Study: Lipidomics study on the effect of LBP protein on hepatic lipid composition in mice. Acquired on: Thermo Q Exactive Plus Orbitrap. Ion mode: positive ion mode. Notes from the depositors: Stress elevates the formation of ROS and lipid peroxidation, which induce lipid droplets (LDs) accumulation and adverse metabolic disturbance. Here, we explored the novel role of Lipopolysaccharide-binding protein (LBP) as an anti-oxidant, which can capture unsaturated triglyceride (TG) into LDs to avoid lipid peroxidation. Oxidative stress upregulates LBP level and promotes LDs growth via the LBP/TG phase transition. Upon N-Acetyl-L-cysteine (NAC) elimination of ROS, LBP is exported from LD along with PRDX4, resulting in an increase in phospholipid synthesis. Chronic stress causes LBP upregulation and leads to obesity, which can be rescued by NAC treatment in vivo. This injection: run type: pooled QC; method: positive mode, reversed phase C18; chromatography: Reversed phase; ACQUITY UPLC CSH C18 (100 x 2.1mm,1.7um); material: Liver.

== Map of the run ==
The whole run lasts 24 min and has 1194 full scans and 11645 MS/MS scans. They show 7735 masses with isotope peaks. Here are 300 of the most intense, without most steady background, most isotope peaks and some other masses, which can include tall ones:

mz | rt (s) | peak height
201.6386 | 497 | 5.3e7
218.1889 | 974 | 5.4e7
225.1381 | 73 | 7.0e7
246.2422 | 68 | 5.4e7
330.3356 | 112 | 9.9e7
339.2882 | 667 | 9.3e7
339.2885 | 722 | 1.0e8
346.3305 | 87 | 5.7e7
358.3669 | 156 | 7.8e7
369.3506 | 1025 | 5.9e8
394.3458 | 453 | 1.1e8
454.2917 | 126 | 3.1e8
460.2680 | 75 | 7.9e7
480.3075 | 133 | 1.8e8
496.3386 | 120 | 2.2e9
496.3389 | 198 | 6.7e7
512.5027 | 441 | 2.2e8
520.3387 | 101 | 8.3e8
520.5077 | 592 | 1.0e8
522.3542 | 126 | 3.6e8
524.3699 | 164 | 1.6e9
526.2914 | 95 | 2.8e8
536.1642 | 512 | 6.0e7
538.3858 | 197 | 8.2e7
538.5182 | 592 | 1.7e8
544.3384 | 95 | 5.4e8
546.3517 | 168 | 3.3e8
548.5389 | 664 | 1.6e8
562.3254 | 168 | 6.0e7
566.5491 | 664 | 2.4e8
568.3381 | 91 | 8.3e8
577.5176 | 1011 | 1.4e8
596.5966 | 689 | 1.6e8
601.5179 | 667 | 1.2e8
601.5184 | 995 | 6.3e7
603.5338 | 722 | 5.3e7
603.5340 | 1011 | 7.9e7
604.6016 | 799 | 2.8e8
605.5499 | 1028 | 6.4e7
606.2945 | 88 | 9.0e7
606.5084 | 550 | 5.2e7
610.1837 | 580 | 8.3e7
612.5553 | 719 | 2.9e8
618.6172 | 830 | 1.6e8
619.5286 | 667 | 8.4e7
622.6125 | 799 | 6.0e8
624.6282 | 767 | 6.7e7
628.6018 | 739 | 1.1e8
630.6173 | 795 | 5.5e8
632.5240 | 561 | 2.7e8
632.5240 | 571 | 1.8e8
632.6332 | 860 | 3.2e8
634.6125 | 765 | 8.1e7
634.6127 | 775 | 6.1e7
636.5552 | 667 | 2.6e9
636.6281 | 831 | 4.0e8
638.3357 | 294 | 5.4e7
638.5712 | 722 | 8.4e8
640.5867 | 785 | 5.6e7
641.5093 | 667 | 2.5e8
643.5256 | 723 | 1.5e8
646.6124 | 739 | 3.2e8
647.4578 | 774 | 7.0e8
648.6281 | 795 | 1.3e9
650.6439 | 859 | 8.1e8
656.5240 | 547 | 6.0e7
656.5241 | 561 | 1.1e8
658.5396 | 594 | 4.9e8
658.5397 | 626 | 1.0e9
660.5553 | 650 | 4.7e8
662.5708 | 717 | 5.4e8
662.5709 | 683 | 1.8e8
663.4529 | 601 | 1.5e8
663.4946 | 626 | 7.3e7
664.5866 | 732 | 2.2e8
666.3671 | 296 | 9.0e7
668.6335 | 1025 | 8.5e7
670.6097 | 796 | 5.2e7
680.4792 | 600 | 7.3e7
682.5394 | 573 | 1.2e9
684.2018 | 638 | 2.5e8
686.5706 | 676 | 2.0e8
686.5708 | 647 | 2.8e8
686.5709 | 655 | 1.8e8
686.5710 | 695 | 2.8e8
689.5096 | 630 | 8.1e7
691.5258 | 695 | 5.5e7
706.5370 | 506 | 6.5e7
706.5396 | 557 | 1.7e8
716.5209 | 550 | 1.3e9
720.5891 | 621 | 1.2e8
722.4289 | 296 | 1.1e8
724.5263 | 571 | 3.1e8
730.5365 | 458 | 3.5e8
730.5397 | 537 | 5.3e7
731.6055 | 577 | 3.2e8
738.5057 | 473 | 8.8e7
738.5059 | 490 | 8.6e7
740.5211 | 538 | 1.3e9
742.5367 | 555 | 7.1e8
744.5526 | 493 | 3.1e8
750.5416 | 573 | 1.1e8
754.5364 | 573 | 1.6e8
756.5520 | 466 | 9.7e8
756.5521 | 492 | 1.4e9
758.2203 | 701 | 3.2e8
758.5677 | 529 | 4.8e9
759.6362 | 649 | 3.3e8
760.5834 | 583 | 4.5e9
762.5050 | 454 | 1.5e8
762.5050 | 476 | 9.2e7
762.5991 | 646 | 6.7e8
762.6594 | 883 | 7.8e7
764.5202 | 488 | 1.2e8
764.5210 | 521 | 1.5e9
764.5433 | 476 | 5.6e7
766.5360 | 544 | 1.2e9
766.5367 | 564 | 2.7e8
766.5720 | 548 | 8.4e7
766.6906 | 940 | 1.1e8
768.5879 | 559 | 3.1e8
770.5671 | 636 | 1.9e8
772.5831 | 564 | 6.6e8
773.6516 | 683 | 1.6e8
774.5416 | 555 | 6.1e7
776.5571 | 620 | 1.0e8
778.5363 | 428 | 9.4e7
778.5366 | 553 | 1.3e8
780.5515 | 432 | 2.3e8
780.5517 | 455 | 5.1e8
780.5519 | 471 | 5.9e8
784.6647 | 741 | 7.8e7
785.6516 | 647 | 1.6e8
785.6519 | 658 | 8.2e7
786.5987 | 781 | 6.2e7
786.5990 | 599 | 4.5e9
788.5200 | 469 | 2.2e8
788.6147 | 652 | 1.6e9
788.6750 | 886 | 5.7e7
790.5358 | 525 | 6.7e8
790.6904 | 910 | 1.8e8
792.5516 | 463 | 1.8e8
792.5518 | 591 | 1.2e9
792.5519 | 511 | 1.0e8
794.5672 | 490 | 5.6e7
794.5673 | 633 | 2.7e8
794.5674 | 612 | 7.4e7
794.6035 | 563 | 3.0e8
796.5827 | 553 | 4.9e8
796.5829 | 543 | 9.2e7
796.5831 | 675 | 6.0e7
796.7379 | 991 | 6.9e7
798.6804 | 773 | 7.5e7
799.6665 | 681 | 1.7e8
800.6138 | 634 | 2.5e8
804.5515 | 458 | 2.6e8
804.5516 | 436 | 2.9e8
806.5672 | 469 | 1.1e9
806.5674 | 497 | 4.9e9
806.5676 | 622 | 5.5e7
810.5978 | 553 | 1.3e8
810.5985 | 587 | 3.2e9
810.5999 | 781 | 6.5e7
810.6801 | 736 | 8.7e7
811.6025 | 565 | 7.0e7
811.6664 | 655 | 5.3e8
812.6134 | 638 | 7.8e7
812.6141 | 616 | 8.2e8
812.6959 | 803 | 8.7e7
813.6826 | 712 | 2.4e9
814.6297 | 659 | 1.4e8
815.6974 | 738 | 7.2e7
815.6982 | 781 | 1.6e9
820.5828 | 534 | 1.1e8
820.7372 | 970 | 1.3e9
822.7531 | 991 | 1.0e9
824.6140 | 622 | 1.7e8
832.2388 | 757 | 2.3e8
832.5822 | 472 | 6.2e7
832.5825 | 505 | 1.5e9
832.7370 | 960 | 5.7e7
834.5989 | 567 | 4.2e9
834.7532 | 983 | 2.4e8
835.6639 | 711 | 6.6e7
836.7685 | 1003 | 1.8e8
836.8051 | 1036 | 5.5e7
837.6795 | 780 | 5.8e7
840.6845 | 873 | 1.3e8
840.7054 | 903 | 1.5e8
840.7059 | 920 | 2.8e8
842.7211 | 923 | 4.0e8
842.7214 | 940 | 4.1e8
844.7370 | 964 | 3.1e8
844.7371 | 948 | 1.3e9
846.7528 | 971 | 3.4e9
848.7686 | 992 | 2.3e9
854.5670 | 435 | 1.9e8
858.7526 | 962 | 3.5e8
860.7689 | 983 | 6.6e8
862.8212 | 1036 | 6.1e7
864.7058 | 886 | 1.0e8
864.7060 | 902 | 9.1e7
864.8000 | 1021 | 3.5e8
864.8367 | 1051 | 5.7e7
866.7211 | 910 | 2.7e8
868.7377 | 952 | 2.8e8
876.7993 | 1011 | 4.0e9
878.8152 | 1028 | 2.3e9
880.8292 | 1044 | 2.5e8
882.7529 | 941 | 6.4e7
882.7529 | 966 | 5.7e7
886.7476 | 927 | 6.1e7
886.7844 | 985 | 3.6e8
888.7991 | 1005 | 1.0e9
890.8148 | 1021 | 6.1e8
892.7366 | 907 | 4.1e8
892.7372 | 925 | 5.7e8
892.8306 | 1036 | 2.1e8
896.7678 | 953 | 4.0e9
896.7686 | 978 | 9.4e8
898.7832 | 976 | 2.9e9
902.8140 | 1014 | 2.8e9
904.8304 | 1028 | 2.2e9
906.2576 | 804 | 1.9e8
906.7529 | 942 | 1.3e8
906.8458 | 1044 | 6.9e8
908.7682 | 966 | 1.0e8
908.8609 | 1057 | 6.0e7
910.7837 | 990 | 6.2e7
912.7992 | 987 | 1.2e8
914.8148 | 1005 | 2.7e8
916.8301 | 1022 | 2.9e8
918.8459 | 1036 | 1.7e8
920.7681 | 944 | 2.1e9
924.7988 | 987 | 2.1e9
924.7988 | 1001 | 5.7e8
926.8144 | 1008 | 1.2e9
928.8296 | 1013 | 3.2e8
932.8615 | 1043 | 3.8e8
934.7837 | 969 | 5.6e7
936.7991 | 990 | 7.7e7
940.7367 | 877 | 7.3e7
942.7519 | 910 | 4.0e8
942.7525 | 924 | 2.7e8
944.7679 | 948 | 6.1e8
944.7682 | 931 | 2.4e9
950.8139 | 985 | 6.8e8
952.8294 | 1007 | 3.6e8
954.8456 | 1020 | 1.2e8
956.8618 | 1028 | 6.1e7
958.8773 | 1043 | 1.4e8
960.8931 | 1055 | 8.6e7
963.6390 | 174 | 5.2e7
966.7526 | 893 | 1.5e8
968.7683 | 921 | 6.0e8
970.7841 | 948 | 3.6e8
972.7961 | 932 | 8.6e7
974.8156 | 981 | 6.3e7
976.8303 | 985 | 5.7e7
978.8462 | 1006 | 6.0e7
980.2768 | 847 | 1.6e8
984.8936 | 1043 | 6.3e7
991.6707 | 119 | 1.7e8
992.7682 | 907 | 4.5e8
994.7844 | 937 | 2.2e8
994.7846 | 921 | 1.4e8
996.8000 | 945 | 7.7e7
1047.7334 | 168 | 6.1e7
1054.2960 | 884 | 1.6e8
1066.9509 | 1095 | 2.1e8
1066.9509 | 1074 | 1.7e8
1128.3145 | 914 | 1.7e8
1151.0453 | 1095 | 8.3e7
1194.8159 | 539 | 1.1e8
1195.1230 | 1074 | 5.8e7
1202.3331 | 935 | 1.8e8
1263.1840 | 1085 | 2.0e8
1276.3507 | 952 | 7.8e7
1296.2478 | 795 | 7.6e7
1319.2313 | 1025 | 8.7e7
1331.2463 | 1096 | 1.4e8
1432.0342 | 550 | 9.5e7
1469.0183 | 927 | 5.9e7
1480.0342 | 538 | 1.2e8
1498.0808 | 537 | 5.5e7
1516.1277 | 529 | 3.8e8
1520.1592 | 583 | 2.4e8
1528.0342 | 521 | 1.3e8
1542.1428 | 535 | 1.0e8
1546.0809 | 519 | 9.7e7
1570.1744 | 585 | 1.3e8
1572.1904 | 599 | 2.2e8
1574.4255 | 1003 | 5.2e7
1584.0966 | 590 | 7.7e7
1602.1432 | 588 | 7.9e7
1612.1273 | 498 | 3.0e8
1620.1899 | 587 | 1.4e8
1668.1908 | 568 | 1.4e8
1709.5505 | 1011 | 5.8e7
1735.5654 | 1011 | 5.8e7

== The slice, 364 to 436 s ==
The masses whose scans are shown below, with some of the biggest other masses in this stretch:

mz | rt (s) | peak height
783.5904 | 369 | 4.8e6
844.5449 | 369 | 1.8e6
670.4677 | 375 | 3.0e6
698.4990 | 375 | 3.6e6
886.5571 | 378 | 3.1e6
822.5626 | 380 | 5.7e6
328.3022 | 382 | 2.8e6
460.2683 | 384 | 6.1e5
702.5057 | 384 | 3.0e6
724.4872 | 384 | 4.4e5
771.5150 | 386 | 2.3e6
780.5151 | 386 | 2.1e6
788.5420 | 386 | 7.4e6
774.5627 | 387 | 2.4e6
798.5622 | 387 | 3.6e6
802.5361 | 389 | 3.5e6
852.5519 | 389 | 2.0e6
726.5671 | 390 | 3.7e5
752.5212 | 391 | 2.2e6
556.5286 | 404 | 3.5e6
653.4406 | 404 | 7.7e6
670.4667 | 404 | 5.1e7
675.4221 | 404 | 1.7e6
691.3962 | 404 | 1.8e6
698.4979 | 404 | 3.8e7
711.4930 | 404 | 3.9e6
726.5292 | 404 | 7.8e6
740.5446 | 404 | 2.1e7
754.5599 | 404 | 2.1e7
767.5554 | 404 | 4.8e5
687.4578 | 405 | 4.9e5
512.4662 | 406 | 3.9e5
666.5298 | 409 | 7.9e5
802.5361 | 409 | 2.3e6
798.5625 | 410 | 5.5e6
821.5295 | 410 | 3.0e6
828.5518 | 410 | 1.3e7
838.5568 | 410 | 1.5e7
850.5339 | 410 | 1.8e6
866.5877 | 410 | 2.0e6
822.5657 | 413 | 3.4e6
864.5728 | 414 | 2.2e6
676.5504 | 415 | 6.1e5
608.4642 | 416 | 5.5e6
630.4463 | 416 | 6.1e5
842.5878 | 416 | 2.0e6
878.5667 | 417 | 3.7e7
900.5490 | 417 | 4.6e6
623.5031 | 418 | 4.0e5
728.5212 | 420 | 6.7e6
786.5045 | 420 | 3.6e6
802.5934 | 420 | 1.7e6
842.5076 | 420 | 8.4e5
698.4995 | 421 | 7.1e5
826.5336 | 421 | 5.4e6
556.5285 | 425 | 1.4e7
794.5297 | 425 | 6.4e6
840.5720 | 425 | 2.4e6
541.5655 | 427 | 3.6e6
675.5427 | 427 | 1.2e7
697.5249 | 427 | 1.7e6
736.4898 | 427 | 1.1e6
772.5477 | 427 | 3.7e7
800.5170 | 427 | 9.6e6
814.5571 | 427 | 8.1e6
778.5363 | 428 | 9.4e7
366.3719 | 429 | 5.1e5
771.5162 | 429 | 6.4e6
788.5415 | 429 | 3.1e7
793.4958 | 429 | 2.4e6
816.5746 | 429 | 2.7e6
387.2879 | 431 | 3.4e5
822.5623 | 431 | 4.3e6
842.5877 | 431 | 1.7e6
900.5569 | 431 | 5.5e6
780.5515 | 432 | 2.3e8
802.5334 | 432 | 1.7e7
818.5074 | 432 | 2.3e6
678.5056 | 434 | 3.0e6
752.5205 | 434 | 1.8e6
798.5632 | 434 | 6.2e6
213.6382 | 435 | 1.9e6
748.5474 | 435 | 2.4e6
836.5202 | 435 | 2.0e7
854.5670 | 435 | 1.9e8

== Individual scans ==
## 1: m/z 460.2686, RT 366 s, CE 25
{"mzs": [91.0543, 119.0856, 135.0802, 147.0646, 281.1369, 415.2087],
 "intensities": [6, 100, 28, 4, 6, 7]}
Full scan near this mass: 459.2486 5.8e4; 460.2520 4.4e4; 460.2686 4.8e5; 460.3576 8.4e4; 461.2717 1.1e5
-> By mass alone: 119.0856 C9H11+, 91.0543 C7H7+. Formula: undetermined. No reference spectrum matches.

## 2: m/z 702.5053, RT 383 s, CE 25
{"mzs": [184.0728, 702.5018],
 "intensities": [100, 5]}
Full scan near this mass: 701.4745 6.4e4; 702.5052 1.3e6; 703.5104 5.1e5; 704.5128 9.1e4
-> Ion C38H73NO8P+, likely [M+H]+ of C38H72NO8P; structure open.
Peak assignments:
- 702.5018 = precursor
- 184.0728 = C5H15NO4P+

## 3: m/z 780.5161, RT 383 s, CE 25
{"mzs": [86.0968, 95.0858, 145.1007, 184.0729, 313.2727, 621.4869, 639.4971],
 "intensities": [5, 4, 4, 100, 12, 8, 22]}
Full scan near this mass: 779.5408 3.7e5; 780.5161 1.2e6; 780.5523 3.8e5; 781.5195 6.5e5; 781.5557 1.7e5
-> Ion formula C43H75NO9P+; adduct and structure open. Likely class: Glycerophospholipids.
Peak assignments:
- 184.0729 = C5H15NO4P+
- 145.1007 = C11H13+
- 95.0858 = C7H11+
- 86.0968 = C5H12N+

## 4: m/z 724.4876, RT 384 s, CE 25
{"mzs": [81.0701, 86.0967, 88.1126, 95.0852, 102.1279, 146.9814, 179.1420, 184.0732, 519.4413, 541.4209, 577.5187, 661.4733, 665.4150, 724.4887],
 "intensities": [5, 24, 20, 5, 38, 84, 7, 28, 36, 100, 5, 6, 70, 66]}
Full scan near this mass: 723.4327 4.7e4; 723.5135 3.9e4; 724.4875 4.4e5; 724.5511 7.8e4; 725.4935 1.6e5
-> Appears at about the same time as scan 2, and the two masses fit one molecule, C38H72NO8P, as [M+H]+ there and [M+Na]+ here. So this ion is probably C38H72NNaO8P+.
Peak assignments:
- 724.4887 = precursor
- 665.4150 = C35H63NaO8P+ (C3H9N lost)
- 146.9814 = C2H5NaO4P+
- 102.1279 = C6H16N+
- 95.0852 = C7H11+
- 88.1126 = C5H14N+
- 86.0967 = C5H12N+
- 81.0701 = C6H9+

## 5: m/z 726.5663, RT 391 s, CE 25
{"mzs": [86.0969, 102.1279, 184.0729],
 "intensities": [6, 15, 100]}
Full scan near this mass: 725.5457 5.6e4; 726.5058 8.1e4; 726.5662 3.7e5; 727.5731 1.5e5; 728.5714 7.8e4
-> By mass alone: 102.1279 C6H16N+, 86.0969 C5H12N+. Formula: undetermined. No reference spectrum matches.

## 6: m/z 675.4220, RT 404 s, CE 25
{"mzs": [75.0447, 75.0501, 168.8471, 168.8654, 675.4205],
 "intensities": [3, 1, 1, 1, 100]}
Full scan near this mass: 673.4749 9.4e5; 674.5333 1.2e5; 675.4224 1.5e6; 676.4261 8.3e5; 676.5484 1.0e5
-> Tentative composition C40H60NaO7+. Another ion of the same compound would help confirm this.
Peak assignments:
- 675.4205 = precursor
- 75.0447 = C3H7O2+

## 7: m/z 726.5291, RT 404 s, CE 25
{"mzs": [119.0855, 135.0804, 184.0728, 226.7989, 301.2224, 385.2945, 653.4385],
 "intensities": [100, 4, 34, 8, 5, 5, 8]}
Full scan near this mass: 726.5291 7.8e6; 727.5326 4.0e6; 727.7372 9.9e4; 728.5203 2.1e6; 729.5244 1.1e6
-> Ranked ion formulas (unconfirmed): C44H72NO7+ 0.73. If right, neutral C44H71NO7, [M+H]+. Under C44H72NO7+: assigned ions: 385.2945 C22H41O5+, 135.0804 C9H11O+, 119.0855 C9H11+. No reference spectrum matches.

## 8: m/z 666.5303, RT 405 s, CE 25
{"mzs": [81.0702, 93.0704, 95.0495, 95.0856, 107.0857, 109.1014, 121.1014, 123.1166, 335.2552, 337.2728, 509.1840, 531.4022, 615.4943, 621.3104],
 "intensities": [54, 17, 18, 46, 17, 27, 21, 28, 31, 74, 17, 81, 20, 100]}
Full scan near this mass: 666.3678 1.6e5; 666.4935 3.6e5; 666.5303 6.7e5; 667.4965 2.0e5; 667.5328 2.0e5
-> By mass alone: 123.1166 C9H15+, 121.1014 C9H13+, 109.1014 C8H13+, 107.0857 C8H11+, 95.0856 C7H11+, 95.0495 C6H7O+, 93.0704 C7H9+, 81.0702 C6H9+. Formula: undetermined. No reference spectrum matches.

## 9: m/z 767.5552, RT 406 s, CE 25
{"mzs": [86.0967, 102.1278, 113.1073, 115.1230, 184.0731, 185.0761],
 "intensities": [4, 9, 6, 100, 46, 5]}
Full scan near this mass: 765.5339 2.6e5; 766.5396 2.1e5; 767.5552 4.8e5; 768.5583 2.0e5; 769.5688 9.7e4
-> By mass alone: 115.1230 C6H15N2+, 113.1073 C6H13N2+, 102.1278 C6H16N+. Formula: undetermined. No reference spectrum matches.

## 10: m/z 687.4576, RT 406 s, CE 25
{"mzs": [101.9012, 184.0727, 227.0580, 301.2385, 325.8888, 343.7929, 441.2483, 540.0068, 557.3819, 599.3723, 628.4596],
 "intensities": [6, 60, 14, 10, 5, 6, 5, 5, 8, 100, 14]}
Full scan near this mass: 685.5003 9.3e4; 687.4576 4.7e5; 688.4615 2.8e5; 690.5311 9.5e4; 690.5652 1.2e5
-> Ranked ion formulas (unconfirmed): C39H63N2O8+ 0.10. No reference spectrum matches.

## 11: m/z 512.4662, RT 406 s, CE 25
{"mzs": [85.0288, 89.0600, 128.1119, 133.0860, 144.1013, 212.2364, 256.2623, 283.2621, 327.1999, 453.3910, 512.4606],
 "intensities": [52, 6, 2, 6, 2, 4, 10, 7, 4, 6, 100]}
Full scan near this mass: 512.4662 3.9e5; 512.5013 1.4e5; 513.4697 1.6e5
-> By mass alone: 133.0860 C6H13O3+, 89.0600 C4H9O2+, 85.0288 C4H5O2+. Formula: undetermined. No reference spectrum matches.

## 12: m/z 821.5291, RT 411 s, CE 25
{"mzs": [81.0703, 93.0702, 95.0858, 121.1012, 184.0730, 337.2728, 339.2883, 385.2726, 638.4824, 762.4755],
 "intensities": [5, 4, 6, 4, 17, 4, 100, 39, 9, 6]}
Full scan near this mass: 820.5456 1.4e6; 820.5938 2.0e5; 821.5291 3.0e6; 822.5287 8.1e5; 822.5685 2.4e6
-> Tentative composition C46H78O10P+.

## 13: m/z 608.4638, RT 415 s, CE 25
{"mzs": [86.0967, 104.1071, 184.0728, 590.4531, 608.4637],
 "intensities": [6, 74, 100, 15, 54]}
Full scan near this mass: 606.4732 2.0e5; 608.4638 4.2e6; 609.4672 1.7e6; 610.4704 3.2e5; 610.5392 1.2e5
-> Level 3: LPC 24:0 | C32H66NO7P | [M+H]+. Branching and the place of the chain on the backbone are not determined.
Peak assignments:
- 608.4637 = precursor
- 590.4531 = C32H65NO6P+ (H2O lost)
- 184.0728 = C5H15NO4P+
- 104.1071 = C5H14NO+
- 86.0967 = C5H12N+

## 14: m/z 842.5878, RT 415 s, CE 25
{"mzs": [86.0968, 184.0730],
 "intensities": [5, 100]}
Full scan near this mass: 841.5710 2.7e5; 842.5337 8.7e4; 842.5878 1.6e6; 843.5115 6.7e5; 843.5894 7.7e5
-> Tentatively the lipid PC 38:4;O2 (C46H84NO10P, [M+H]+).
Peak assignments:
- 184.0730 = C5H15NO4P+
- 86.0968 = C5H12N+

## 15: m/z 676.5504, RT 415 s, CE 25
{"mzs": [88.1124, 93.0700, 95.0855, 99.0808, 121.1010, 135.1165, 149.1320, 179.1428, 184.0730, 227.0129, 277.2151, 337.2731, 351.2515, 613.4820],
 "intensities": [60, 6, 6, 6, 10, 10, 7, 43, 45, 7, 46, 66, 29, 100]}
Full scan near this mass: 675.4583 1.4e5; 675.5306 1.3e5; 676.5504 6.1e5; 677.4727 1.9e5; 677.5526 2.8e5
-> By mass alone: 135.1165 C10H15+, 121.1010 C9H13+, 99.0808 C6H11O+, 95.0855 C7H11+, 93.0700 C7H9+, 88.1124 C5H14N+. Formula: undetermined. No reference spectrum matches.

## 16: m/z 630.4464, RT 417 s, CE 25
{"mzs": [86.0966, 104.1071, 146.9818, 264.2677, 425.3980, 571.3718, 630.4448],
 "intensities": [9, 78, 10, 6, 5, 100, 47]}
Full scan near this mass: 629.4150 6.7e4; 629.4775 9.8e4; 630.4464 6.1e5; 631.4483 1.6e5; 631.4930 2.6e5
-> Comes out with scan 13, and the two masses fit one molecule, C32H66NO7P, as [M+H]+ there and [M+Na]+ here. Likely the lipid LPC 24:0 (C32H66NO7P, [M+Na]+).
Peak assignments:
- 630.4448 = precursor
- 571.3718 = C29H57NaO7P+ (C3H9N lost)
- 425.3980 = C27H53O3+
- 264.2677 = C16H35NNa+
- 146.9818 = C2H5NaO4P+
- 104.1071 = C5H14NO+
- 86.0966 = C5H12N+

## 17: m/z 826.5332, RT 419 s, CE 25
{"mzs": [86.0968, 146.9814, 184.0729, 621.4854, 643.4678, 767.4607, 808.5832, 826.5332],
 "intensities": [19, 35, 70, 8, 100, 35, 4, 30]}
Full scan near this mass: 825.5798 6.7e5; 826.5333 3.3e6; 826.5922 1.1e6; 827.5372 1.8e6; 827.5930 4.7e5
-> Ion C46H78NNaO8P+, likely [M+Na]+ of C46H78NO8P; structure open. A better scan would help confirm this.
Peak assignments:
- 826.5332 = precursor
- 767.4607 = C43H69NaO8P+ (C3H9N lost)
- 146.9814 = C2H5NaO4P+
- 86.0968 = C5H12N+

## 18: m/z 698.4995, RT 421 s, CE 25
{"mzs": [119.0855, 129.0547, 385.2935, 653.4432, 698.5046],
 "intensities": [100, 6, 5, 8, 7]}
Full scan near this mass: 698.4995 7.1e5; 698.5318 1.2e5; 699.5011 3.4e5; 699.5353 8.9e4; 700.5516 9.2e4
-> By mass alone: 129.0547 C6H9O3+, 119.0855 C9H11+. Formula: undetermined. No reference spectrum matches.

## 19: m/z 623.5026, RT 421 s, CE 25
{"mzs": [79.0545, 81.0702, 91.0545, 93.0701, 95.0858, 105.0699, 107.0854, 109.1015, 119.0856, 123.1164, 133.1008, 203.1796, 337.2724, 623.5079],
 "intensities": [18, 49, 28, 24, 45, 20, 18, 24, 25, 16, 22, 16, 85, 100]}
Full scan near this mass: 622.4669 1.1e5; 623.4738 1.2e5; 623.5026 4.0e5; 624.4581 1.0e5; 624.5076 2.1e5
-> Ion formula C41H67O4+; adduct and structure open.
Peak assignments:
- 623.5079 = precursor
- 203.1796 = C15H23+
- 133.1008 = C10H13+
- 123.1164 = C9H15+
- 119.0856 = C9H11+
- 109.1015 = C8H13+
- 107.0854 = C8H11+
- 105.0699 = C8H9+
- 95.0858 = C7H11+
- 93.0701 = C7H9+
- 91.0545 = C7H7+
- 81.0702 = C6H9+
- 79.0545 = C6H7+

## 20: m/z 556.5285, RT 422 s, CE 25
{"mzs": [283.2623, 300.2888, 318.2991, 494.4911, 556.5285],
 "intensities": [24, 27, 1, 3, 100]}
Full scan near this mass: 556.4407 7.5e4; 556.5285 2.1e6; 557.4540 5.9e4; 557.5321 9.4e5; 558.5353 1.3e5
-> Tentative composition C34H70NO4+.

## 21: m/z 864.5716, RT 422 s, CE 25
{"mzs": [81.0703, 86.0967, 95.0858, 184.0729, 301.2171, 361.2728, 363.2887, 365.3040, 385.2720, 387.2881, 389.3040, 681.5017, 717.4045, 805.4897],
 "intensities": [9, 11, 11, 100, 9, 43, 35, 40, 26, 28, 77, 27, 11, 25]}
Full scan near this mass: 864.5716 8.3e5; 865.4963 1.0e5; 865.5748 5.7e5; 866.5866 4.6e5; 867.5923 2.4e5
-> Comes out with scan 14, and the two masses fit one molecule, C46H84NO10P, as [M+H]+ there and [M+Na]+ here. So this ion is probably C46H84NNaO10P+.
Peak assignments:
- 387.2881 = C23H40NaO3+
- 301.2171 = C20H29O2+
- 95.0858 = C7H11+
- 86.0967 = C5H12N+
- 81.0703 = C6H9+

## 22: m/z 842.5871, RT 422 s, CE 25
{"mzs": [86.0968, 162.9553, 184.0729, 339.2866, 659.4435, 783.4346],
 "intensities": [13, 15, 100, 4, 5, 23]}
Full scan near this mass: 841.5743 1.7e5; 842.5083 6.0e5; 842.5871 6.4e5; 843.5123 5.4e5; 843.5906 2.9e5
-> Ion C46H85NO10P+, likely [M+H]+ of C46H84NO10P; structure open.
Peak assignments:
- 184.0729 = C5H15NO4P+
- 86.0968 = C5H12N+

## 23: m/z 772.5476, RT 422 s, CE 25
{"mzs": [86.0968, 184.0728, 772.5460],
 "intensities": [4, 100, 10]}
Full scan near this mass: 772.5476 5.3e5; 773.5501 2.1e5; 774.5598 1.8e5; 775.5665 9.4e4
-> Likely the lipid PC 34:3;O (C42H78NO9P, [M+H]+).
Peak assignments:
- 772.5460 = precursor
- 184.0728 = C5H15NO4P+
- 86.0968 = C5H12N+

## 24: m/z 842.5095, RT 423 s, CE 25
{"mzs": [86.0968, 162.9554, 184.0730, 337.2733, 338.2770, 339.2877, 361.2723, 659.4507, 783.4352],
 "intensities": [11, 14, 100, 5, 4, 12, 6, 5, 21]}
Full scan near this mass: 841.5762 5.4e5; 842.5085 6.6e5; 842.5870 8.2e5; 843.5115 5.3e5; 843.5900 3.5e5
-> Appears at about the same time as scan 17, and the two masses fit one molecule, C46H78NO8P, as [M+Na]+ there and [M+K]+ here. Likely the lipid PC 38:7 (C46H78NO8P, [M+K]+). Another ion of the same compound would help confirm this. The spectrum may be mixed.
Peak assignments:
- 783.4352 = C43H69KO8P+ (C3H9N lost)
- 337.2733 = C21H37O3+
- 162.9554 = C2H5KO4P+
- 86.0968 = C5H12N+

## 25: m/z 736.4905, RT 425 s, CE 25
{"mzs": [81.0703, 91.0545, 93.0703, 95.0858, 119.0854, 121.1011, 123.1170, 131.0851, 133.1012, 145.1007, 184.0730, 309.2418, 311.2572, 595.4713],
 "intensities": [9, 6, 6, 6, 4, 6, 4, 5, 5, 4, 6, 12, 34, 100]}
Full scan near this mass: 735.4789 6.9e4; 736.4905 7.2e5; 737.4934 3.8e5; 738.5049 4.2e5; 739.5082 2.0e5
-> Ion formula C41H71NO8P+; adduct and structure open.

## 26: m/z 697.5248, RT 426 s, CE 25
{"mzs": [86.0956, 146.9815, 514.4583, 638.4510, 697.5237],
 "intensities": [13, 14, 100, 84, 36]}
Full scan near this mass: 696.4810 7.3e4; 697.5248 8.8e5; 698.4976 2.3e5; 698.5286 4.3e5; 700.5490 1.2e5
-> [M+Na]+ of SM 32:1;O2, C37H75N2O6P.
Peak assignments:
- 697.5237 = precursor
- 638.4510 = C34H66NNaO6P+ (C3H9N lost)
- 514.4583 = C32H61NNaO2+
- 146.9815 = C2H5NaO4P+
- 86.0956 = C5H12N+

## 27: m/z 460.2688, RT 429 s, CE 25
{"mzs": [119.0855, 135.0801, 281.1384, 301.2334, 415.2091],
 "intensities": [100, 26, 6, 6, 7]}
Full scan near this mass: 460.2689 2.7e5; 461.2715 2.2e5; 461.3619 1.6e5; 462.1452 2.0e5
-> By mass alone: 119.0855 C9H11+. Formula: undetermined. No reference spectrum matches.

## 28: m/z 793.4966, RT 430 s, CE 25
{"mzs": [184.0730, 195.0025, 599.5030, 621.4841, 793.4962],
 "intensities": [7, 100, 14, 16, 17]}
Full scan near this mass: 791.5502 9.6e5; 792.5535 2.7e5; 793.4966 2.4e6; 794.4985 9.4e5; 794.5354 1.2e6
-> Ion C42H75NaO10P+, likely [M+Na]+ of C42H75O10P; structure open. Likely class: Glycerophospholipids.
Peak assignments:
- 793.4962 = precursor
- 195.0025 = C3H9NaO6P+

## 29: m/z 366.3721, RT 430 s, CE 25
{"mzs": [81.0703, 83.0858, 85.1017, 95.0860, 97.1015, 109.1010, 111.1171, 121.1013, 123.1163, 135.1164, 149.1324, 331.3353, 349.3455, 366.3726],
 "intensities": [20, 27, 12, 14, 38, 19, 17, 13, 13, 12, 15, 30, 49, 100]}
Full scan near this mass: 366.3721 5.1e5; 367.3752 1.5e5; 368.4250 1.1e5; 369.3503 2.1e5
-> Tentatively the lipid FA 24:1 amide (C24H47NO, [M+H]+).
Peak assignments:
- 366.3726 = precursor
- 349.3455 = C24H45O+ (NH3 lost)
- 331.3353 = C24H43+ (H2O + NH3 lost)
- 149.1324 = C11H17+
- 135.1164 = C10H15+
- 123.1163 = C9H15+
- 121.1013 = C9H13+
- 111.1171 = C8H15+
- 109.1010 = C8H13+
- 97.1015 = C7H13+
- 95.0860 = C7H11+
- 85.1017 = C6H13+
- 83.0858 = C6H11+
- 81.0703 = C6H9+

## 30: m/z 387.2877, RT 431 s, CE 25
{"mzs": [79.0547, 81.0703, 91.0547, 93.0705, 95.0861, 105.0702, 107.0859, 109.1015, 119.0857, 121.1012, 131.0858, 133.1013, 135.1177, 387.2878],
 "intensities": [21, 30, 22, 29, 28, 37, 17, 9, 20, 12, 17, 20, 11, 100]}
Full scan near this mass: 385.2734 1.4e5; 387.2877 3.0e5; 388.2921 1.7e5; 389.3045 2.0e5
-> Ion formula C25H39O3+; adduct and structure open.
Peak assignments:
- 387.2878 = precursor
- 135.1177 = C10H15+
- 133.1013 = C10H13+
- 131.0858 = C10H11+
- 121.1012 = C9H13+
- 119.0857 = C9H11+
- 109.1015 = C8H13+
- 107.0859 = C8H11+
- 105.0702 = C8H9+
- 95.0861 = C7H11+
- 93.0705 = C7H9+
- 91.0547 = C7H7+
- 81.0703 = C6H9+
- 79.0547 = C6H7+

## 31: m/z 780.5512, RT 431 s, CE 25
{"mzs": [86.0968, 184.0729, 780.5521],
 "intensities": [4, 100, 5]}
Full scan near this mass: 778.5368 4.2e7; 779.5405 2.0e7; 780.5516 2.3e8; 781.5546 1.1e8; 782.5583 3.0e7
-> Ion formula C42H80NNaO8P+; adduct and structure open. Likely class: Glycerophospholipids. Another ion of the same compound would help confirm this.
Peak assignments:
- 780.5521 = precursor
- 86.0968 = C5H12N+

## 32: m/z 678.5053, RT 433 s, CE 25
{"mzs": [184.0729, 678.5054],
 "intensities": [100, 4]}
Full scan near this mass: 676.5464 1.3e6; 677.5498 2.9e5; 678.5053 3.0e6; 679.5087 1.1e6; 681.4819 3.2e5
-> Ion C36H73NO8P+, likely [M+H]+ of C36H72NO8P; structure open. Likely class: Glycerophospholipids.
Peak assignments:
- 678.5054 = precursor
- 184.0729 = C5H15NO4P+

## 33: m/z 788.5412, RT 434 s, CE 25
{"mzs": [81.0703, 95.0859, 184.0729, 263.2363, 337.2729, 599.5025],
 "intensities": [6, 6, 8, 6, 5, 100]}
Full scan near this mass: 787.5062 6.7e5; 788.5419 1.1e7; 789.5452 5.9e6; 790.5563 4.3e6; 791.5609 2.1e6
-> Elutes with scan 28, and together they fit one molecule, C42H75O10P, as [M+Na]+ there and [M+NH4]+ here. [M+NH4]+ of PG 36:4, C42H75O10P (rule-based lipid annotation). Only the total of carbons and double bonds is known.
Peak assignments:
- 599.5025 = C39H67O4+
- 337.2729 = C21H37O3+
- 263.2363 = C18H31O+
- 95.0859 = C7H11+
- 81.0703 = C6H9+

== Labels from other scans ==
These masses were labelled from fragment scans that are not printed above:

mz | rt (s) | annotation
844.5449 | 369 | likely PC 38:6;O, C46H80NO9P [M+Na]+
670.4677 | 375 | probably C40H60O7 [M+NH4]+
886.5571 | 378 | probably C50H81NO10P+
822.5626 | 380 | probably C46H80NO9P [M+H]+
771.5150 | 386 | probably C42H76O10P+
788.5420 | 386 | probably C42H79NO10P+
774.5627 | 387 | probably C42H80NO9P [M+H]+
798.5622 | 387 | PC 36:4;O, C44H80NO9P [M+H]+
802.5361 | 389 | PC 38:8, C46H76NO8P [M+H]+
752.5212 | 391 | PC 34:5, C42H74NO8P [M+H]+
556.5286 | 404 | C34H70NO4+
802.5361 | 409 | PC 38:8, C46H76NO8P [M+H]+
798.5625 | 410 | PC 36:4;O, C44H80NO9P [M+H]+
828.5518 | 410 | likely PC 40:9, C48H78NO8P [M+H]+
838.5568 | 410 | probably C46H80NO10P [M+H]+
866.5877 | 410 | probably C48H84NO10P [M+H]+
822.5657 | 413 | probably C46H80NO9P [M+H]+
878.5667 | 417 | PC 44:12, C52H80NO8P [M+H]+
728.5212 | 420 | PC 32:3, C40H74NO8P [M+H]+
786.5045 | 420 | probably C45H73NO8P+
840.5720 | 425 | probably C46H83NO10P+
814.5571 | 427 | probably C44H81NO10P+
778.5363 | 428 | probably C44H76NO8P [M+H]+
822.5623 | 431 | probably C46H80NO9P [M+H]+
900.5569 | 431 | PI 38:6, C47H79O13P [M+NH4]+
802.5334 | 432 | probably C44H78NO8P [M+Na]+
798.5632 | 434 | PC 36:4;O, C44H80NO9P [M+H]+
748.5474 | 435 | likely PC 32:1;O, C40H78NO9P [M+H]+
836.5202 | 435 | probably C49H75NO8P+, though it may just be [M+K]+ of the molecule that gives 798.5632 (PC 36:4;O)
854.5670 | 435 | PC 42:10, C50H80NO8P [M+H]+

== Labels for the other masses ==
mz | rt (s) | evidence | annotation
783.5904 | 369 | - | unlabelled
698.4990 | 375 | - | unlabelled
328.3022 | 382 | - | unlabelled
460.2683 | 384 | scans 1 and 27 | unlabelled
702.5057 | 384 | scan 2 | probably C38H72NO8P [M+H]+
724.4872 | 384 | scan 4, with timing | probably [M+Na]+ of the molecule that gives 702.5057 (C38H72NO8P)
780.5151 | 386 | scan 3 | C43H75NO9P+
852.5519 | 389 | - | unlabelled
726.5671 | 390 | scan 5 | unlabelled
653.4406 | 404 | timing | probably [M+H]+ of the molecule that gives 675.4221 (tentatively C40H60O7)
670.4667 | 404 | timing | probably [M+NH4]+ of the molecule that gives 675.4221 (tentatively C40H60O7)
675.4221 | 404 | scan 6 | tentatively C40H60NaO7+, which with 653.4406, 670.4667 and 691.3962 fits [M+Na]+ of C40H60O7
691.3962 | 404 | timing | probably [M+K]+ of the molecule that gives 675.4221 (tentatively C40H60O7)
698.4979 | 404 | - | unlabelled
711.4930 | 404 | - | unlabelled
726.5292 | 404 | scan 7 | unlabelled
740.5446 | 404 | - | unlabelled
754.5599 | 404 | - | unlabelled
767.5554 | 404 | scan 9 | unlabelled
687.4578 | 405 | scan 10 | unlabelled
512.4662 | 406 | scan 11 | unlabelled
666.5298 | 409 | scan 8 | unlabelled
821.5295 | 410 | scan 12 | tentatively C46H78O10P+
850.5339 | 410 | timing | probably [M+Na]+ of the molecule that gives 828.5518 (likely PC 40:9)
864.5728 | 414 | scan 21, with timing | probably [M+Na]+ of the molecule that gives 842.5878 (tentatively PC 38:4;O2)
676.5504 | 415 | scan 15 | unlabelled
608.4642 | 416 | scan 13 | LPC 24:0, C32H66NO7P [M+H]+
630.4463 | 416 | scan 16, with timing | probably [M+Na]+ of the molecule that gives 608.4642 (LPC 24:0)
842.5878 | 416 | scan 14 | tentatively PC 38:4;O2, C46H84NO10P [M+H]+
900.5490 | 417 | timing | probably [M+Na]+ of the molecule that gives 878.5667 (PC 44:12)
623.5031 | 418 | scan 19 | C41H67O4+
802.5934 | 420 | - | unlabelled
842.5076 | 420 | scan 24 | likely PC 38:7, C46H78NO8P [M+K]+ (the spectrum may be mixed)
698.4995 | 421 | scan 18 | unlabelled
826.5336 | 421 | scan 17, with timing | probably [M+Na]+ of the molecule that gives 842.5076 (likely PC 38:7)
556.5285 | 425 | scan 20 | tentatively C34H70NO4+
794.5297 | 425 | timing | probably [M+Na]+ of the molecule that gives 772.5477 (likely PC 34:3;O)
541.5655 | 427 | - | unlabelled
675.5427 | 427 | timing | probably [M+H]+ of the molecule that gives 697.5249 (SM 32:1;O2)
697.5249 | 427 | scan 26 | SM 32:1;O2, C37H75N2O6P [M+Na]+
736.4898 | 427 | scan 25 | probably C41H71NO8P+
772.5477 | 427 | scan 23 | likely PC 34:3;O, C42H78NO9P [M+H]+
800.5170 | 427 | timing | probably [M+Na]+ of the molecule that gives 778.5363 (C44H76NO8P)
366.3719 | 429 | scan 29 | tentatively FA 24:1 amide, C24H47NO [M+H]+, usually a lab contaminant
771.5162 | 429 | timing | probably [M+H]+ of the molecule that gives 788.5415 (PG 36:4 or its isomer BMP)
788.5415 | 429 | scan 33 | PG 36:4 or its isomer BMP, C42H75O10P [M+NH4]+
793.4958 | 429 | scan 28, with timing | probably [M+Na]+ of the molecule that gives 788.5415 (PG 36:4 or its isomer BMP)
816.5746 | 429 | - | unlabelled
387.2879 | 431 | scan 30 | C25H39O3+
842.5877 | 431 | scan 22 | probably C46H84NO10P [M+H]+
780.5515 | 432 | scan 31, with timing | probably C42H80NNaO8P+, though it may just be [M+H]+ of the molecule that gives 802.5334 (C44H78NO8P)
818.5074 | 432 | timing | probably [M+K]+ of the molecule that gives 802.5334 (C44H78NO8P)
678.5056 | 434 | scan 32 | probably C36H72NO8P [M+H]+
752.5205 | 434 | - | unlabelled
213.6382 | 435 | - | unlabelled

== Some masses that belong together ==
- At 384 s, 2 masses probably come from one molecule, C38H72NO8P: 702.5057 [M+H]+ and 724.4872 [M+Na]+.
- At 404 s, 4 masses probably come from one molecule, C40H60O7: 675.4221 [M+Na]+, 653.4406 [M+H]+, 670.4667 [M+NH4]+ and 691.3962 [M+K]+.
- At 410 s, 2 masses probably come from one molecule, likely PC 40:9 (C48H78NO8P): 828.5518 [M+H]+ and 850.5339 [M+Na]+.
- At 416 s, 2 masses probably come from one molecule, LPC 24:0 (C32H66NO7P): 608.4642 [M+H]+ and 630.4463 [M+Na]+.
- At 416 s, 2 masses probably come from one molecule, tentatively PC 38:4;O2 (C46H84NO10P): 842.5878 [M+H]+ and 864.5728 [M+Na]+.
- At 417 s, 2 masses probably come from one molecule, PC 44:12 (C52H80NO8P): 878.5667 [M+H]+ and 900.5490 [M+Na]+.
- At 420 s, 2 masses probably come from one molecule, likely PC 38:7 (C46H78NO8P): 842.5076 [M+K]+ and 826.5336 [M+Na]+.
- At 427 s, 2 masses probably come from one molecule, likely PC 34:3;O (C42H78NO9P): 772.5477 [M+H]+ and 794.5297 [M+Na]+.
- At 427 s, 2 masses probably come from one molecule, SM 32:1;O2 (C37H75N2O6P): 697.5249 [M+Na]+ and 675.5427 [M+H]+.
- At 428 s, 2 masses probably come from one molecule, C44H76NO8P: 778.5363 [M+H]+ and 800.5170 [M+Na]+.
- At 429 s, 3 masses probably come from one molecule, PG 36:4 or its isomer BMP (C42H75O10P): 788.5415 [M+NH4]+, 771.5162 [M+H]+ and 793.4958 [M+Na]+.
- At 432 s, 2 masses probably come from one molecule, C44H78NO8P: 802.5334 [M+Na]+ and 818.5074 [M+K]+.